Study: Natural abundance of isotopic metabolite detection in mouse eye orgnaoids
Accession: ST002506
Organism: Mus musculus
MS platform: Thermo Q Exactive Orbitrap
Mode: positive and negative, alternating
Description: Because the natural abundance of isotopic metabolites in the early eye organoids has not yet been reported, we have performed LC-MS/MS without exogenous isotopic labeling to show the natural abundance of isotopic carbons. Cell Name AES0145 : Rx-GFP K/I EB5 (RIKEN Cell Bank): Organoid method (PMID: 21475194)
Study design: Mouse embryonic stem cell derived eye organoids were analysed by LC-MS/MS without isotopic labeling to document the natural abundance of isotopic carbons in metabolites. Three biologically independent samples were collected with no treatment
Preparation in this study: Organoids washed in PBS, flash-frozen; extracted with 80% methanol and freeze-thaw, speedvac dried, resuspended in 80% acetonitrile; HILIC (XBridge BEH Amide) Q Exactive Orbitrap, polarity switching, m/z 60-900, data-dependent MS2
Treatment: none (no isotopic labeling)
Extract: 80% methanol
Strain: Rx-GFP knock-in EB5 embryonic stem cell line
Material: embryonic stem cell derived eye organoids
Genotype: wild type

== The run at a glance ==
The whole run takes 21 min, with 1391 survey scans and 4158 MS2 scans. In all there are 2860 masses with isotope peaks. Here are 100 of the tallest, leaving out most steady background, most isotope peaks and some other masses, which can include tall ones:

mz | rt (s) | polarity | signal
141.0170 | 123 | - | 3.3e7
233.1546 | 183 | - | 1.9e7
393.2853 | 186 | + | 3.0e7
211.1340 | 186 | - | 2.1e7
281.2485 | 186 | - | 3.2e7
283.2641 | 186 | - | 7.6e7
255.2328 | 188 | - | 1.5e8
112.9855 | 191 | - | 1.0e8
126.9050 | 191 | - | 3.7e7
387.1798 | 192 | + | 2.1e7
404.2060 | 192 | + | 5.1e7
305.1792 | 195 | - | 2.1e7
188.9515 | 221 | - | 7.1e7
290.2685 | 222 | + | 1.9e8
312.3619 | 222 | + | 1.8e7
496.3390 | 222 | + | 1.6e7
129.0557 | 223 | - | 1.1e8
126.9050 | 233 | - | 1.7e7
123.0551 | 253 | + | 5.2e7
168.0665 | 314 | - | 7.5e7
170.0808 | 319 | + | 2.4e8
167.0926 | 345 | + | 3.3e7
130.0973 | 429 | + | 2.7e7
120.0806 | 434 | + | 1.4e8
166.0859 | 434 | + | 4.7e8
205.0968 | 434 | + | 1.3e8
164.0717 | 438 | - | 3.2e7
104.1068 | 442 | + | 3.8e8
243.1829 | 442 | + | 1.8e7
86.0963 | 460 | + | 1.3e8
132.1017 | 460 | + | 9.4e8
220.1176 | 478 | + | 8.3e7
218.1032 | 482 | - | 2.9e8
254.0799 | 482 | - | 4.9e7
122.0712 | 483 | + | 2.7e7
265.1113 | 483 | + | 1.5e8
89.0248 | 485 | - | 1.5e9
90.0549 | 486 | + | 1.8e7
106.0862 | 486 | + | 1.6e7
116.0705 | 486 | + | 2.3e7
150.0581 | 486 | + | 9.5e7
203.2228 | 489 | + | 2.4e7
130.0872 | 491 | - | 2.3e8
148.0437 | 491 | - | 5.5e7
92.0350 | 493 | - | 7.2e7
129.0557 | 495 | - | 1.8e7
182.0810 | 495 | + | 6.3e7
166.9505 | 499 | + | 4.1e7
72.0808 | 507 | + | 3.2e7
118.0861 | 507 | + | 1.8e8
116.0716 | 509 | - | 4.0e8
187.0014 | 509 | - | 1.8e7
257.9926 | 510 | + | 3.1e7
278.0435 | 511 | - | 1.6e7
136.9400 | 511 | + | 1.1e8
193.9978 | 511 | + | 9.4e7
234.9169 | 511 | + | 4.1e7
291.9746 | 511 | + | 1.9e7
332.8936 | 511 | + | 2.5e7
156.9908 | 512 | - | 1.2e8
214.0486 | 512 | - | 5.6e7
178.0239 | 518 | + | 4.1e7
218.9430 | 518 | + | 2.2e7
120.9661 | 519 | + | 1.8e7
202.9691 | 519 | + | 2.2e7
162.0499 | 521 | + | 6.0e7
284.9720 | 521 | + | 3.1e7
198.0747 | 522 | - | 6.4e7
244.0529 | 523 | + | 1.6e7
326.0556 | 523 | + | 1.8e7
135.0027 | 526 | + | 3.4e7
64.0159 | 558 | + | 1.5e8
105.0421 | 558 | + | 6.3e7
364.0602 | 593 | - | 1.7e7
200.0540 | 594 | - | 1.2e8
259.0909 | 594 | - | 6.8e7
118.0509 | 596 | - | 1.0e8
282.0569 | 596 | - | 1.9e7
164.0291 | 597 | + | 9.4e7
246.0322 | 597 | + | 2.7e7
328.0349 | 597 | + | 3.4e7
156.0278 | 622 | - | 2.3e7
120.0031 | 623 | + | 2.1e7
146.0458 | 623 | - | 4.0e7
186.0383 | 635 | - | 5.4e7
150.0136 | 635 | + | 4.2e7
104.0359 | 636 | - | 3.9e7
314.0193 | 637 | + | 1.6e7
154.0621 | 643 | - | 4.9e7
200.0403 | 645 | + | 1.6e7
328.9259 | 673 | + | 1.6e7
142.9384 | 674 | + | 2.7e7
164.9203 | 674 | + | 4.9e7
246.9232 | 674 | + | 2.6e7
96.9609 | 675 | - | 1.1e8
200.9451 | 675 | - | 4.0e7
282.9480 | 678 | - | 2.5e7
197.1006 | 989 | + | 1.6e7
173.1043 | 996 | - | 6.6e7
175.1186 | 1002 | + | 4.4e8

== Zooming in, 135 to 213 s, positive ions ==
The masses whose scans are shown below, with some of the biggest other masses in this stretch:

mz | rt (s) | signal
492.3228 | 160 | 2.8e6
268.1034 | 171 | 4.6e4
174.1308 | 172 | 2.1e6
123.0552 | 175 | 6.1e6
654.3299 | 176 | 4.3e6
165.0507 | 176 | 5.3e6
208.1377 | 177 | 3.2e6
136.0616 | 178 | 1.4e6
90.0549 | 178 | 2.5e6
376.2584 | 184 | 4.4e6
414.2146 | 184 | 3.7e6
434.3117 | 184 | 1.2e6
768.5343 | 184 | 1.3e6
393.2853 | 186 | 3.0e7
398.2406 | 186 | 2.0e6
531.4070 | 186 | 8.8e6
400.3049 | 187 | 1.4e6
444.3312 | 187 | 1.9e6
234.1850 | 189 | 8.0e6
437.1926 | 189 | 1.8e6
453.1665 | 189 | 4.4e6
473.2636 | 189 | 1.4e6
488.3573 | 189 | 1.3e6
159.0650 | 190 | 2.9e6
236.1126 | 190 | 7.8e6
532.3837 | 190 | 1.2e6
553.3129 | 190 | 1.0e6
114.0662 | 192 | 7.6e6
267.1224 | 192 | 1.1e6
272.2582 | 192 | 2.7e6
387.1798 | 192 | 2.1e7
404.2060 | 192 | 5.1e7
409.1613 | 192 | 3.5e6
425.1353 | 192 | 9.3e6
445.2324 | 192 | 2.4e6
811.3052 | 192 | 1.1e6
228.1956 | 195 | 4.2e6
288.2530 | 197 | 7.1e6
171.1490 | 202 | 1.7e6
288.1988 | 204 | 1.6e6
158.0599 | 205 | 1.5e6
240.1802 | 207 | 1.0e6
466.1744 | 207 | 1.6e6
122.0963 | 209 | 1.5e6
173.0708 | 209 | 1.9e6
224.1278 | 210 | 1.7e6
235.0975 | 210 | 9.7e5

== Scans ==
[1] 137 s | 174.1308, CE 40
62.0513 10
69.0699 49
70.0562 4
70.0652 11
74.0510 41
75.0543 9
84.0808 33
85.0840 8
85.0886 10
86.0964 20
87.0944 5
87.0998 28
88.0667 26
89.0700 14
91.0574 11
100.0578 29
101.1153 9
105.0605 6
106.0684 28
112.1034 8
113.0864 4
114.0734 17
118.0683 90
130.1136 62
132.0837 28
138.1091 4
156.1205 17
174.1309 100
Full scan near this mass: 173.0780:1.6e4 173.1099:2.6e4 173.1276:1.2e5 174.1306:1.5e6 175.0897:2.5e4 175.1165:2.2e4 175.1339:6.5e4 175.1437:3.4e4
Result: Best ion formula, uncertain: C9H20NS+. The call may need more than this one scan. Confidence 0.79.
Peak formulas, by exact mass: 174.1309 C9H20NS+ precursor; 132.0837 C6H14NS+ (C3H6 lost); 118.0683 C5H12NS+ (C4H8 lost); 106.0684 C4H12NS+ (C5H8 lost); 91.0574 C4H11S+ (C5H9N lost); 86.0964 C5H12N+ (C4H8S lost); 84.0808 C5H10N+ (C4H10S lost); 70.0652 C4H8N+; 69.0699 C5H9+

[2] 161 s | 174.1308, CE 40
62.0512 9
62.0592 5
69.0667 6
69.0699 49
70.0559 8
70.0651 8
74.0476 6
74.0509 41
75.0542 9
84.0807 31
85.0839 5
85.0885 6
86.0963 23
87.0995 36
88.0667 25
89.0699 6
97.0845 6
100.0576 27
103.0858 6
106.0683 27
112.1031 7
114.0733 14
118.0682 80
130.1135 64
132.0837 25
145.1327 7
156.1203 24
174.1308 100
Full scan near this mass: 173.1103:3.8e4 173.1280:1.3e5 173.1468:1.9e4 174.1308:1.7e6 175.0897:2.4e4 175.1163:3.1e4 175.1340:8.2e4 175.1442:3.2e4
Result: Best ion formula, uncertain: C9H20NS+. The call may need more than this one scan.

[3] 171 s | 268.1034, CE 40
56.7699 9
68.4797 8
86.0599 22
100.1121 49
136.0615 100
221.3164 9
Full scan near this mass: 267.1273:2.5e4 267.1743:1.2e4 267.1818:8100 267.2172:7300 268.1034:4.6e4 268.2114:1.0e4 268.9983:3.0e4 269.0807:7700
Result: The ion is C10H14N5O4+. Confidence 0.92.
Structure candidates for C10H13N5O4 [M+H]+, most likely first: Adenosine, Nc1ncnc2c1ncn2C1OC(CO)C(O)C1O 27%; 2-(hydroxymethyl)-5-(2-imino-1H-purin-9-yl)oxolane-3,4-diol, N=c1nc2c(c[nH]1)ncn2C1OC(CO)C(O)C1O 5%; not listed 68%
Peak formulas, by exact mass: 136.0615 C5H6N5+; 86.0599 C4H8NO+

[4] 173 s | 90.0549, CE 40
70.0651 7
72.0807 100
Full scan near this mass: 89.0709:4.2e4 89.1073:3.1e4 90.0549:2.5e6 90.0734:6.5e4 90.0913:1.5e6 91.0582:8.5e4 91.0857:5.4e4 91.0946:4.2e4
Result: The ion is C3H8NO2+. Some main peaks are unassigned, so the spectrum may be mixed.

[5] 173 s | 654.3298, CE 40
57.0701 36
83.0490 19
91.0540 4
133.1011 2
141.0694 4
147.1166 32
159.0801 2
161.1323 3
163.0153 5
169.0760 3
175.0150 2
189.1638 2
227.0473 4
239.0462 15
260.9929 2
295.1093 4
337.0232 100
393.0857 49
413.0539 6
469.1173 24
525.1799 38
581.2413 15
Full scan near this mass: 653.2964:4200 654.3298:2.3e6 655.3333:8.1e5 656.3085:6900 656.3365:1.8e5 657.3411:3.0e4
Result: Best ion formula, uncertain: C33H54NO8P2+. Confidence 0.59.
Structure candidates for C33H50O8P2 [M+NH4]+, most likely first: CC(C)(C)c1ccc(OP2(=O)OCC3(CO2)COP(=O)(Oc2ccc(C(C)(C)C)cc2C(C)(C)C)OC3)c(C(C)(C)C)c1 35%; not listed 65%
Peak formulas, by exact mass: 581.2413 C29H43O8P2+ (C4H11N lost); 525.1799 C25H35O8P2+; 469.1173 C21H27O8P2+; 413.0539 C17H19O8P2+; 393.0857 C15H23O8P2+; 337.0232 C11H15O8P2+; 239.0462 C11H12O4P+; 163.0153 C5H8O4P+; 147.1166 C11H15+; 91.0540 C7H7+; 83.0490 C5H7O+; 57.0701 C4H9+

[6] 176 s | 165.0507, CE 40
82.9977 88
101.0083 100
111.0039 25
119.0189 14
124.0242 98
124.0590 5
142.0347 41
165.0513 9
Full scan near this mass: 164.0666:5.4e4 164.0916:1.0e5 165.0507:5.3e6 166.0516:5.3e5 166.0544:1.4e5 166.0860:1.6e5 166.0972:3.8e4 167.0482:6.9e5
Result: Reads as magnesium adduct ion (MgC6H9N2O2+). Confidence 0.87.

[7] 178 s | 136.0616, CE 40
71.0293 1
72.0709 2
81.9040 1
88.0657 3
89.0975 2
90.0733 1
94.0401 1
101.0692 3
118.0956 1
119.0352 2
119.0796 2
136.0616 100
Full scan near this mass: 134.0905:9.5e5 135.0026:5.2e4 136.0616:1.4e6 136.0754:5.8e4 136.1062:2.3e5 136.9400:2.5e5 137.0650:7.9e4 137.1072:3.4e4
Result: The ion is C5H6N5+.

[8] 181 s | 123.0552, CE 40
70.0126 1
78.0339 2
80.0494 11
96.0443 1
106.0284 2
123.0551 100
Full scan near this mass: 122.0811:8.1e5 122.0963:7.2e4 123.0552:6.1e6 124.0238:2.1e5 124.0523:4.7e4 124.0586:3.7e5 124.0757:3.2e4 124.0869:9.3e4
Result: [M+H]+ of C6H6N2O; probably Nicotinamide, NC(=O)c1cccnc1 or a near isomer. Confidence 0.74.
Structure candidates for C6H6N2O [M+H]+, most likely first: Nicotinamide, NC(=O)c1cccnc1 45%; not listed 55%
Peak formulas, by exact mass: 123.0551 C6H7N2O+ precursor; 106.0284 C6H4NO+ (NH3 lost); 96.0443 C5H6NO+ (HCN lost); 80.0494 C5H6N+ (HNCO lost); 78.0339 C5H4N+ (CH3NO lost)

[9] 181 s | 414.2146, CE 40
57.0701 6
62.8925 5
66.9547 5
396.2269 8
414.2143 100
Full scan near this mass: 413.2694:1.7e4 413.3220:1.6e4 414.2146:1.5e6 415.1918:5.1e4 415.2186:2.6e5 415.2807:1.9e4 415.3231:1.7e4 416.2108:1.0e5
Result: Best ion formula, uncertain: C21H33KN3O3+. This ion alone may not settle the call.

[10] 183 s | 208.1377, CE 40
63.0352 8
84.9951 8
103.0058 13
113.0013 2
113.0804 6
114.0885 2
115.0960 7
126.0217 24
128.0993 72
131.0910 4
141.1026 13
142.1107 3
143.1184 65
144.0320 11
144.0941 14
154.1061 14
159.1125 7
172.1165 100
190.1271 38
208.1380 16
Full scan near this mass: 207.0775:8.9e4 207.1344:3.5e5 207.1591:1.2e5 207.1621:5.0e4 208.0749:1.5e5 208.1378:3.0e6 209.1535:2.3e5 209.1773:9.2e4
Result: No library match. Formula: undetermined. Precursor loses H2O to 190.1271, 2 H2O to 172.1165, 3 H2O to 154.1061.

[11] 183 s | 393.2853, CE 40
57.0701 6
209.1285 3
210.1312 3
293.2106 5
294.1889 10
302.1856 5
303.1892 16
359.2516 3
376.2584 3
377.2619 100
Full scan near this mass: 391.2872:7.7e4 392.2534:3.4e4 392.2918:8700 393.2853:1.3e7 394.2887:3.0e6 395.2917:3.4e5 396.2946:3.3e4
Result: Appears at about the same time as scan 9, and the two masses fit one molecule, C21H33N3O3, as [M+K]+ there and [M+NH4]+ here. That would make the ion C21H37N4O3+.

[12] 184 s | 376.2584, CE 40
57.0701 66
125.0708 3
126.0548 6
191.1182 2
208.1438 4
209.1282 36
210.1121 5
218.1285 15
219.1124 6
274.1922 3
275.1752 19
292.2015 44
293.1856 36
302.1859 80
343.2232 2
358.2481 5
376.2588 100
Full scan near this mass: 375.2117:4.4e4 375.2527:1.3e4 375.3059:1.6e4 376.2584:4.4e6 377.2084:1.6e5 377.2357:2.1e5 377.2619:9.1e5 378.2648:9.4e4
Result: Comes out with scan 9, and the two masses fit one molecule, C21H33N3O3, as [M+K]+ there and [M+H]+ here. Likely CC(C)(C)C(=O)Nc1cc(NC(=O)C(C)(C)C)cc(NC(=O)C(C)(C)C)c1 (C21H33N3O3, [M+H]+). Confidence 0.75. Likely class: Benzene and substituted derivatives.
Structure candidates for C21H33N3O3 [M+H]+, most likely first: CC(C)(C)C(=O)Nc1cc(NC(=O)C(C)(C)C)cc(NC(=O)C(C)(C)C)c1 75%; not listed 25%
Peak formulas, by exact mass: 376.2588 C21H34N3O3+ precursor; 358.2481 C21H32N3O2+ (H2O lost); 302.1859 C17H24N3O2+ (C4H10O lost); 293.1856 C16H25N2O3+ (C5H9N lost); 292.2015 C16H26N3O2+ (C5H8O lost); 275.1752 C16H23N2O2+; 219.1124 C12H15N2O2+; 218.1285 C12H16N3O+; 210.1121 C11H16NO3+; 209.1282 C11H17N2O2+; 208.1438 C11H18N3O+; 126.0548 C6H8NO2+; 57.0701 C4H9+

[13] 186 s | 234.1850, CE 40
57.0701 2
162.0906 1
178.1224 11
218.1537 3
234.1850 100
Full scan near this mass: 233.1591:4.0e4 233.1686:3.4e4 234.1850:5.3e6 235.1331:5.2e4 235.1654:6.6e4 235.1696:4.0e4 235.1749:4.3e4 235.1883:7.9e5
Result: C15H24NO+; most likely C15H23NO as [M+H]+. No structure assigned. Confidence 0.97.
Structure candidates for C15H23NO [M+H]+, most likely first: 2,6-ditert-butyl-4-methanimidoylphenol, CC(C)(C)c1cc(C=N)cc(C(C)(C)C)c1O 18%; not listed 82%
Peak formulas, by exact mass: 234.1850 C15H24NO+ precursor; 218.1537 C14H20NO+ (CH4 lost); 178.1224 C11H16NO+ (C4H8 lost); 162.0906 C10H12NO+ (C5H12 lost); 57.0701 C4H9+

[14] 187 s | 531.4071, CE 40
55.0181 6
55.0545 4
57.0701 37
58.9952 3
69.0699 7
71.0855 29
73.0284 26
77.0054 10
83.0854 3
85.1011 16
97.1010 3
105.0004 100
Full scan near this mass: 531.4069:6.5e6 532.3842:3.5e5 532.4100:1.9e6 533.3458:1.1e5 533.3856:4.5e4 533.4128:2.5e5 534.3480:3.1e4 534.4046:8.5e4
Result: [M+H]+ of C30H58O5S; probably CCCCCCCCCCCCOC(=O)CCSCCC(=O)OCCCCCCC(O)CCCCC or a near isomer. Confidence 0.87. Likely class: Carboxylic acids and derivatives.
Peak formulas, by exact mass: 105.0004 C3H5O2S+; 85.1011 C6H13+; 77.0054 C2H5OS+; 73.0284 C3H5O2+; 71.0855 C5H11+; 69.0699 C5H9+; 57.0701 C4H9+; 55.0181 C3H3O+

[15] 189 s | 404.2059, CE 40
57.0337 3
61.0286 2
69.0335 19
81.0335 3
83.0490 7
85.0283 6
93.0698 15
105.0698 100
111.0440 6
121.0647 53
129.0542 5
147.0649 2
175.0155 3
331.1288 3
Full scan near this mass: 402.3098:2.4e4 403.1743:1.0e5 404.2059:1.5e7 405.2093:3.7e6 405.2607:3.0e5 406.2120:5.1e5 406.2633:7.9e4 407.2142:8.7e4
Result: C22H30NO6+; most likely C22H26O6 as [M+NH4]+. No structure assigned. Confidence 0.98.
Structure candidates for C22H26O6 [M+NH4]+, most likely first: Cc1ccc(C2OC3COC(c4ccc(C)cc4)OC3C(C(O)CO)O2)cc1 47%; Cc1ccc(C2OCC(C(O)C(O)C3COC(c4ccc(C)cc4)O3)O2)cc1 9%; Cc1ccccc1C1OC2COC(c3ccccc3C)OC2C(C(O)CO)O1 4%; Cc1ccc(C2OCC(C3OC(c4ccc(C)cc4)OC3C(O)CO)O2)cc1 3%; not listed 37%
Peak formulas, by exact mass: 129.0542 C6H9O3+; 121.0647 C8H9O+; 111.0440 C6H7O2+; 105.0698 C8H9+; 93.0698 C7H9+; 85.0283 C4H5O2+; 83.0490 C5H7O+; 69.0335 C4H5O+

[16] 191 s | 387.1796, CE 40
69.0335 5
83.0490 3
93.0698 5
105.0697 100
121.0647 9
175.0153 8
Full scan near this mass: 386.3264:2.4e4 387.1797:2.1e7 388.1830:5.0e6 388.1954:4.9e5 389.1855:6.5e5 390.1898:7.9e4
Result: Elutes with scan 15, and together they fit one molecule, C22H26O6, as [M+NH4]+ there and [M+H]+ here. That would make the ion C22H27O6+.
Structure candidates for C22H26O6 [M+H]+, most likely first: Cc1ccc(C2OC3COC(c4ccc(C)cc4)OC3C(C(O)CO)O2)cc1 51%; Cc1ccc(C2OCC(C3OC(c4ccc(C)cc4)OC3C(O)CO)O2)cc1 5%; Cc1ccc(C2OCC(C(O)C(O)C3COC(c4ccc(C)cc4)O3)O2)cc1 4%; not listed 40%
Peak formulas, by exact mass: 121.0647 C8H9O+; 105.0697 C8H9+; 93.0698 C7H9+; 69.0335 C4H5O+

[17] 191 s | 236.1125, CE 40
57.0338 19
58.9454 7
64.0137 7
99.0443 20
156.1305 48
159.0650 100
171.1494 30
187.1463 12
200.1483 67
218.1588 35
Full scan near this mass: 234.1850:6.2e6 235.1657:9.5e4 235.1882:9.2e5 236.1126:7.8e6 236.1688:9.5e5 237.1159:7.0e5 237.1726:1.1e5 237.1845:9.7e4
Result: C9H18NO6+; most likely C9H14O6 as [M+NH4]+. No structure assigned. Some main peaks are unassigned, so the spectrum may be mixed.

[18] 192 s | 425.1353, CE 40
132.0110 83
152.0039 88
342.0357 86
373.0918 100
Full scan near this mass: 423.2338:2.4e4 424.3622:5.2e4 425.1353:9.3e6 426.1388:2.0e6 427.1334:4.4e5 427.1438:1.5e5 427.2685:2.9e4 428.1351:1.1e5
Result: Comes out with scan 15, and the two masses fit one molecule, C22H26O6, as [M+NH4]+ there and [M+K]+ here. The ion is then C22H26KO6+.

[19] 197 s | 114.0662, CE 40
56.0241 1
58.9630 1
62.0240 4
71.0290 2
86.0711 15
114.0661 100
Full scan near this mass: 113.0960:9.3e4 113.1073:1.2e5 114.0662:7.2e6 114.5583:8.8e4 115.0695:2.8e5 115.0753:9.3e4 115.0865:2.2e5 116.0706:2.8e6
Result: C4H8N3O+; most likely C4H7N3O as [M+H]+. No structure assigned. Confidence 0.77.
Structure candidates for C4H7N3O [M+H]+, most likely first: Creatinine, CN1CC(=O)NC1=N 20%; not listed 80%
Peak formulas, by exact mass: 114.0661 C4H8N3O+ precursor; 86.0711 C3H8N3+ (CO lost)

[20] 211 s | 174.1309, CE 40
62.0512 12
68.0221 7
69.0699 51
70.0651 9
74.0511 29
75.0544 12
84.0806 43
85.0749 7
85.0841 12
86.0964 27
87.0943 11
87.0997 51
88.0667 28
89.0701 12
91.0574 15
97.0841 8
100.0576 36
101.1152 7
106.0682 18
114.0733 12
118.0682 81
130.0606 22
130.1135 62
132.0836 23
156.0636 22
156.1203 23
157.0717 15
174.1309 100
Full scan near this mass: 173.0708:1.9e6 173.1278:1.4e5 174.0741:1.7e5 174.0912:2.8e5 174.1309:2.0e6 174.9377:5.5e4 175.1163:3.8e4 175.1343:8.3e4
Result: Best ion formula, uncertain: C9H20NS+. The call may need more than this one scan.

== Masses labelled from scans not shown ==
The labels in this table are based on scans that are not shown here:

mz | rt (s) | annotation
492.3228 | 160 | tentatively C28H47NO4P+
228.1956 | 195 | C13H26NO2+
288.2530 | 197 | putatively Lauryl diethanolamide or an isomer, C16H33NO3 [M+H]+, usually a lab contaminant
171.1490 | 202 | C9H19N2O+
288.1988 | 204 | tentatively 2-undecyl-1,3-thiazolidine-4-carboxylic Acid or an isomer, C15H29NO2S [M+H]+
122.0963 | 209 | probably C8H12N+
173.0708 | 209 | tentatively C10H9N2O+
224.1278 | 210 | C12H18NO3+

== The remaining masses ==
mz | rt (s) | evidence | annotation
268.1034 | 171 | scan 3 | C10H14N5O4+
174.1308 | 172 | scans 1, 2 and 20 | tentatively C9H20NS+
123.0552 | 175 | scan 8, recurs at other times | likely Nicotinamide or an isomer, C6H6N2O [M+H]+ (perhaps background, or a peak's tail)
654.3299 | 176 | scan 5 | tentatively C33H54NO8P2+
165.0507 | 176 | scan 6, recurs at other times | probably a magnesium adduct ion (perhaps background, or a peak's tail)
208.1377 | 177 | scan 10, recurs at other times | no label (perhaps background, or a peak's tail)
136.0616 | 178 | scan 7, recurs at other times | probably C5H6N5+ (perhaps background, or a peak's tail)
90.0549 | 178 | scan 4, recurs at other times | probably C3H8NO2+ (the spectrum may be mixed) (perhaps background, or a peak's tail)
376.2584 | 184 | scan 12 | likely CC(C)(C)C(=O)Nc1cc(NC(=O)C(C)(C)C)cc(NC(=O)C(C)(C)C)c1, C21H33N3O3 [M+H]+, usually a lab contaminant
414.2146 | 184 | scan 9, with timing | probably [M+K]+ of the molecule that gives 376.2584 (C21H33N3O3), usually a lab contaminant
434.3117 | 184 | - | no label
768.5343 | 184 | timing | probably [2M+NH4]+ of the molecule that gives 376.2584 (C21H33N3O3), usually a lab contaminant
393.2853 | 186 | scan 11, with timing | probably [M+NH4]+ of the molecule that gives 376.2584 (C21H33N3O3), usually a lab contaminant
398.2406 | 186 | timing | probably [M+Na]+ of the molecule that gives 376.2584 (C21H33N3O3), usually a lab contaminant
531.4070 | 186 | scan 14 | likely CCCCCCCCCCCCOC(=O)CCSCCC(=O)OCCCCCCC(O)CCCCC or an isomer, C30H58O5S [M+H]+, usually a lab contaminant
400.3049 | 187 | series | probably an ethoxylated polymer, in a series with steps of C2H4O
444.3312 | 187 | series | probably an ethoxylated polymer, in a series with steps of C2H4O
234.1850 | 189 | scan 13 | probably C15H23NO [M+H]+
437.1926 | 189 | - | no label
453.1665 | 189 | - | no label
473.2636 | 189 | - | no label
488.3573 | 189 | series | probably an ethoxylated polymer, in a series with steps of C2H4O
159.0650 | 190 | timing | probably an in-source fragment of the molecule that gives 236.1126 (C9H14O6)
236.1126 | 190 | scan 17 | probably C9H14O6 [M+NH4]+ (the spectrum may be mixed)
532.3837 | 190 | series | probably an ethoxylated polymer, in a series with steps of C2H4O
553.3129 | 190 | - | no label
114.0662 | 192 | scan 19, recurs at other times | probably C4H7N3O [M+H]+ (perhaps background, or a peak's tail)
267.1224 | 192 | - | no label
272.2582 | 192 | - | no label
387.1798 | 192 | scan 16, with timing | probably [M+H]+ of the molecule that gives 404.2060 (C22H26O6)
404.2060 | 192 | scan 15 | probably C22H26O6 [M+NH4]+
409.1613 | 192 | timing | probably [M+Na]+ of the molecule that gives 404.2060 (C22H26O6)
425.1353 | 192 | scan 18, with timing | probably [M+K]+ of the molecule that gives 404.2060 (C22H26O6)
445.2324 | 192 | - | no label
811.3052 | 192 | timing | probably [2M+K]+ of the molecule that gives 404.2060 (C22H26O6)
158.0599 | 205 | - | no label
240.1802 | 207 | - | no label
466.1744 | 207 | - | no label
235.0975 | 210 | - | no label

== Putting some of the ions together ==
- At 184 s, 5 masses probably come from one molecule, likely CC(C)(C)C(=O)Nc1cc(NC(=O)C(C)(C)C)cc(NC(=O)C(C)(C)C)c1 (C21H33N3O3), usually a lab contaminant: 376.2584 [M+H]+, 398.2406 [M+Na]+, 393.2853 [M+NH4]+, 414.2146 [M+K]+ and 768.5343 [2M+NH4]+.
- At 190 s, 2 masses probably come from one molecule, C9H14O6: 236.1126 [M+NH4]+ and 159.0650 fragment.
- At 192 s, 5 masses probably come from one molecule, C22H26O6: 404.2060 [M+NH4]+, 387.1798 [M+H]+, 409.1613 [M+Na]+, 425.1353 [M+K]+ and 811.3052 [2M+K]+.